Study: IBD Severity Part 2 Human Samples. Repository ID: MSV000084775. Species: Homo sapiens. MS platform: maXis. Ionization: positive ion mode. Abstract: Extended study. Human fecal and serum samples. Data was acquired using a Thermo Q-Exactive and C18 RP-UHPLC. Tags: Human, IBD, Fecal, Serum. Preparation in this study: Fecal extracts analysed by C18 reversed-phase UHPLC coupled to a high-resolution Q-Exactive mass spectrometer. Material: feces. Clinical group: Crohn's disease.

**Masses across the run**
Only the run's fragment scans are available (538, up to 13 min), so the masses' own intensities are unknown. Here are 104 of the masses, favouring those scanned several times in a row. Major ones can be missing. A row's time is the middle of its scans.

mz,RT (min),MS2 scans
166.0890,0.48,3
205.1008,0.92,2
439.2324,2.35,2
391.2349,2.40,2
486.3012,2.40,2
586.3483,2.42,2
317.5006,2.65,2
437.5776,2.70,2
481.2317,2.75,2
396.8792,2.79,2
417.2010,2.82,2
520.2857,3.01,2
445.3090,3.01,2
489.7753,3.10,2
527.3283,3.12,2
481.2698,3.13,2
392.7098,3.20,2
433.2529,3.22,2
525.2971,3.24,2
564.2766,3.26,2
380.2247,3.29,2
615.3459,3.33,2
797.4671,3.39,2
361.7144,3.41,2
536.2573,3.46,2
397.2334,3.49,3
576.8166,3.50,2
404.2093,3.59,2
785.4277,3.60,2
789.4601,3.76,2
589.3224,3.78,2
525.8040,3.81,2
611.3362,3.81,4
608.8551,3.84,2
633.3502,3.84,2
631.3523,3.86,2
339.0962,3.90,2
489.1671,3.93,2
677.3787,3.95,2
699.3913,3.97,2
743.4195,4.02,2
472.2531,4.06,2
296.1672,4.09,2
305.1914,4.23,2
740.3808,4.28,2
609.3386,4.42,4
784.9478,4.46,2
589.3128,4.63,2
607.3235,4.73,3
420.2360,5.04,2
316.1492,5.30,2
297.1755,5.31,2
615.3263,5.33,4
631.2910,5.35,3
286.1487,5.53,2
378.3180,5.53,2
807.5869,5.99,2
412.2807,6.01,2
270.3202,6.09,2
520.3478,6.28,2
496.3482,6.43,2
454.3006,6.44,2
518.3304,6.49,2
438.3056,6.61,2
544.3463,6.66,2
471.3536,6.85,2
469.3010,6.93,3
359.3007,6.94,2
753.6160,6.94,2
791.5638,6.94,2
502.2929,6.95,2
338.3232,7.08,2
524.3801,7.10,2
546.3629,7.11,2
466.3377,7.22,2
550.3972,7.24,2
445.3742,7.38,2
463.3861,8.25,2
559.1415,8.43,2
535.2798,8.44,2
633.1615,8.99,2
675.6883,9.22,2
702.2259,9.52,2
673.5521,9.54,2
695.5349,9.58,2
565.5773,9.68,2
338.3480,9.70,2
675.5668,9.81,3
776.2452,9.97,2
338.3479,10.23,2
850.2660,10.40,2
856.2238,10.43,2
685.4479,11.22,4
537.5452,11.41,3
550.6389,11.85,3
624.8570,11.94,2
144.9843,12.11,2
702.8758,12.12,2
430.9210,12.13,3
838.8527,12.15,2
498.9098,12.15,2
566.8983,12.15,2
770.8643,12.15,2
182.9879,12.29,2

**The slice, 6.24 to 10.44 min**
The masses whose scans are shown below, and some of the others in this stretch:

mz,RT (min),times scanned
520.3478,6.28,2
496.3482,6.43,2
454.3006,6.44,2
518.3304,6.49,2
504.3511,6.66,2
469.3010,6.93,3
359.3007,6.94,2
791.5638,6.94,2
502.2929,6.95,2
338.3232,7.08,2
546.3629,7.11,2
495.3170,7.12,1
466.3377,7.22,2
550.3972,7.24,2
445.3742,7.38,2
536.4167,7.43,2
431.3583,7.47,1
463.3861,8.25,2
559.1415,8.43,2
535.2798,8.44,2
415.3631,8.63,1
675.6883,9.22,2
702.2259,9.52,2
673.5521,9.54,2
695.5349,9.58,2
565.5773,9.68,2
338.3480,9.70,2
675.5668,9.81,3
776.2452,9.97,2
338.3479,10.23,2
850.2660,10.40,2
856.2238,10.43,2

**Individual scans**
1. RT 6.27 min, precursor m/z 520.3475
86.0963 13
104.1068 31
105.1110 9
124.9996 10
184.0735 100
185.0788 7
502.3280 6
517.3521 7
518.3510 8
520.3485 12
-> Likely formula C26H50NO7P ([M+H]+, ion C26H51NO7P+). Class: Glycerophospholipids.
Peak formulas, by exact mass:
- 502.3280 C26H49NO6P+ loss of H2O
- 124.9996 C2H6O4P+
- 104.1068 C5H14NO+
- 86.0963 C5H12N+

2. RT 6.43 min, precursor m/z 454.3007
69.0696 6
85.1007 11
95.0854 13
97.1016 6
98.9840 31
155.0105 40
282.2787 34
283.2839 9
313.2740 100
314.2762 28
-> Probably LPE 16:0, C21H44NO7P, as [M+H]+.
Peak formulas, by exact mass:
- 313.2740 C19H37O3+ loss of C2H8NO4P
- 282.2787 C18H36NO+ loss of C3H9O6P
- 98.9840 H4O4P+
- 97.1016 C7H13+
- 95.0854 C7H11+
- 85.1007 C6H13+
- 69.0696 C5H9+

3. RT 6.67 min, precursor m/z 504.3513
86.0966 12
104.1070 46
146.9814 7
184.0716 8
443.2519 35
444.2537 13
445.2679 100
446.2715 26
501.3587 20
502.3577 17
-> Best ion formula, uncertain: C26H51NO6P+. Another ion of the same compound would help confirm this.
Peak formulas, by exact mass:
- 445.2679 C23H42O6P+ loss of C3H9N
- 184.0716 C5H15NO4P+
- 104.1070 C5H14NO+
- 86.0966 C5H12N+

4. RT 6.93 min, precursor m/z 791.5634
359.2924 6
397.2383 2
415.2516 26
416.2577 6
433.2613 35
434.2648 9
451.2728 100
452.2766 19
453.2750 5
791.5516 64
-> Ion formula C48H80KO6+; adduct and structure open. Another ion of the same compound would help confirm this.

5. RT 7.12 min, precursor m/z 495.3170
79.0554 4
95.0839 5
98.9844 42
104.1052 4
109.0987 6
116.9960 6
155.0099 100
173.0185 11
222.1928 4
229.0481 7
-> Best ion formula, uncertain: C24H48O8P+.
Peak formulas, by exact mass:
- 173.0185 C3H10O6P+
- 155.0099 C3H8O5P+
- 109.0987 C8H13+
- 98.9844 H4O4P+
- 95.0839 C7H11+

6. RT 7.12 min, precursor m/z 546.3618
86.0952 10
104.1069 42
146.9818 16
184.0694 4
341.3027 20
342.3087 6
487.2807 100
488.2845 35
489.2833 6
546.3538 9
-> Probably LPC 18:0, C26H54NO7P, as [M+Na]+. Another ion of the same compound would help confirm this.
Peak formulas, by exact mass:
- 546.3538 C26H54NNaO7P+ (precursor)
- 487.2807 C23H45NaO7P+ loss of C3H9N
- 341.3027 C21H41O3+
- 104.1069 C5H14NO+
- 86.0952 C5H12N+

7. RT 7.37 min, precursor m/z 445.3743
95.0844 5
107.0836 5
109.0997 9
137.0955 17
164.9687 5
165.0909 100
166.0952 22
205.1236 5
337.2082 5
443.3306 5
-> Likely formula C29H48O3 ([M+H]+, ion C29H49O3+). Class: Prenol lipids.
Peak formulas, by exact mass:
- 205.1236 C13H17O2+
- 165.0909 C10H13O2+
- 137.0955 C9H13O+
- 109.0997 C8H13+
- 107.0836 C8H11+
- 95.0844 C7H11+
Candidates for C29H48O3 [M+H]+, with the chance of each:
- Cc1c(C)c2c(c(C)c1O)CCC(C)(CCCC(C)CCCC(C)CCCC(C)C=O)O2 (in silico) (0.09)
- Cc1c(C)c2c(c(C)c1O)CCC(C)(CCCC(C)CCCC(C)CCCC1(C)CO1)O2 (in silico) (0.04)
- Cc1c(C)c2c(c(C)c1O)CC(=O)C(C)(CCCC(C)CCCC(C)CCCC(C)C)O2 (0.03)
- something else (0.84)

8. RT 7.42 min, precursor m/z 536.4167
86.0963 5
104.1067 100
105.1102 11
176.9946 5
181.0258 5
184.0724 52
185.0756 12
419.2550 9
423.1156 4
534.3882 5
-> Tentatively the lipid LPC O-20:1 (C28H58NO6P, [M+H]+).
Peak formulas, by exact mass:
- 184.0724 C5H15NO4P+
- 176.9946 C5H6O5P+
- 104.1067 C5H14NO+
- 86.0963 C5H12N+

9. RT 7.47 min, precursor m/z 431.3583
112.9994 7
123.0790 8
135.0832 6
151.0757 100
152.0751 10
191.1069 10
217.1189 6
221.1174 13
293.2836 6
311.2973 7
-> Best ion formula, uncertain: C28H47O3+.
Peak formulas, by exact mass:
- 293.2836 C20H37O+ loss of C8H10O2
- 221.1174 C13H17O3+
- 217.1189 C14H17O2+
- 191.1069 C12H15O2+
- 151.0757 C9H11O2+
- 123.0790 C8H11O+
Candidates for C28H46O3 [M+H]+, with the chance of each:
- Cc1c(O)cc2c(c1C)OC(C)(C(=O)CCC(C)CCCC(C)CCCC(C)C)CC2 (in silico) (0.08)
- Cc1c(O)cc2c(c1C)OC(C)(CCCC(C)CCCC(C)CCCC(C)C)CC2=O (0.05)
- Cc1cc(O)c(C=O)c2c1OC(C)(CCCC(C)CCCC(C)CCCC(C)C)CC2 (0.04)
- Cc1c(O)cc2c(c1C)OC(C)(CCCC(C)CCCC(C)CCCC(C)C=O)CC2 (in silico) (0.03)
- something else (0.80)

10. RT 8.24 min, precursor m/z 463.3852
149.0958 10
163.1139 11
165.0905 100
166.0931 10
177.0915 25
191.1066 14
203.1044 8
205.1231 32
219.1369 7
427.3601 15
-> Likely formula C29H50O4 ([M+H]+, ion C29H51O4+). A better scan would help confirm this.
Peak formulas, by exact mass:
- 219.1369 C14H19O2+
- 205.1231 C13H17O2+
- 203.1044 C13H15O2+
- 191.1066 C12H15O2+
- 177.0915 C11H13O2+
- 165.0905 C10H13O2+
- 149.0958 C10H13O+
Candidates for C29H50O4 [M+H]+, with the chance of each:
- Cc1c(C)c2c(c(C)c1O)CCC(C)(CCCC(C)CCCC(C)(O)CCCC(C)(C)O)O2 (0.18)
- Cc1c(C)c2c(c(C)c1O)CCC(C)(CCCC(C)CC(O)CC(C)CCCC(C)(C)O)O2 (0.06)
- something else (0.76)

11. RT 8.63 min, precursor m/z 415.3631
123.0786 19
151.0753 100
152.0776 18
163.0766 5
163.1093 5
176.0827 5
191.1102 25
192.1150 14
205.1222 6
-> Best ion formula, uncertain: C28H47O2+. Class: Prenol lipids.
Peak formulas, by exact mass:
- 205.1222 C13H17O2+
- 163.1093 C11H15O+
- 151.0753 C9H11O2+
- 123.0786 C8H11O+
Candidates for C28H46O2 [M+H]+, with the chance of each:
- CC(C)=CCCC(C)CCCC(C)CCCC1(C)CCc2cc(O)c(C)c(C)c2O1 (0.28)
- CC(C)=CCCC(C)CCCC(C)CCCC1(C)CCc2c(C)c(O)cc(C)c2O1 (0.13)
- something else (0.59)

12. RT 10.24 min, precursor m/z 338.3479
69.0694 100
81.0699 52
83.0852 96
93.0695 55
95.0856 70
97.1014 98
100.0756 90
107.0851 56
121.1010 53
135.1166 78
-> Likely formula C22H43NO ([M+H]+, ion C22H44NO+). Class: Fatty Acyls.
Peak formulas, by exact mass:
- 135.1166 C10H15+
- 121.1010 C9H13+
- 107.0851 C8H11+
- 100.0756 C5H10NO+
- 97.1014 C7H13+
- 95.0856 C7H11+
- 93.0695 C7H9+
- 83.0852 C6H11+
- 81.0699 C6H9+
- 69.0694 C5H9+

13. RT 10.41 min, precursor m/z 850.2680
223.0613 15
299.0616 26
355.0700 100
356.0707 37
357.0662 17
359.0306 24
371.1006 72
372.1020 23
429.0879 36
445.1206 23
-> Reads as siloxane background ion.

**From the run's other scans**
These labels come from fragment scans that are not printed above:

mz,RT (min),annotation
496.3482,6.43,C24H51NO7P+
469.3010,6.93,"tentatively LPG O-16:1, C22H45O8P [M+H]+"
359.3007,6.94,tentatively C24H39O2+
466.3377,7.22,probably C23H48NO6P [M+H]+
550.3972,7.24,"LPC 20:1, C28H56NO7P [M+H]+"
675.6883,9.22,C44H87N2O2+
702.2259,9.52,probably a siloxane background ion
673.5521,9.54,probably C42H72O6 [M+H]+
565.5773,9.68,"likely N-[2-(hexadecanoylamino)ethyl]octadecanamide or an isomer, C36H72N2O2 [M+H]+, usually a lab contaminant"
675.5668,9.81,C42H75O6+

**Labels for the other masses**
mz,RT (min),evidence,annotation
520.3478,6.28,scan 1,probably C26H50NO7P [M+H]+
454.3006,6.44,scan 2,"likely LPE 16:0, C21H44NO7P [M+H]+"
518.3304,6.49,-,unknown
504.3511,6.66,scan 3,tentatively C26H51NO6P+
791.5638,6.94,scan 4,probably C48H80KO6+
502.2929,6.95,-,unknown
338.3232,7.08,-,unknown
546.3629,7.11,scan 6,"likely LPC 18:0, C26H54NO7P [M+Na]+"
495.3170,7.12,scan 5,tentatively C24H48O8P+
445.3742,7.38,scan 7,probably C29H48O3 [M+H]+
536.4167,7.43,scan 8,"tentatively LPC O-20:1, C28H58NO6P [M+H]+"
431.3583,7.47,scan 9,tentatively C28H47O3+
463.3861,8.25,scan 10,probably C29H50O4 [M+H]+
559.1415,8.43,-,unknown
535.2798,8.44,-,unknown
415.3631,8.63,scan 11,tentatively C28H47O2+
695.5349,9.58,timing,probably [M+Na]+ of the molecule that gives 673.5521 (C42H72O6)
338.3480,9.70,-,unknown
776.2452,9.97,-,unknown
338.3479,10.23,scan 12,probably C22H43NO [M+H]+
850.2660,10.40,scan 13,probably a siloxane background ion
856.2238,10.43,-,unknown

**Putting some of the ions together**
- At 9.54 min, 2 masses probably come from one molecule, C42H72O6: 673.5521 [M+H]+ and 695.5349 [M+Na]+.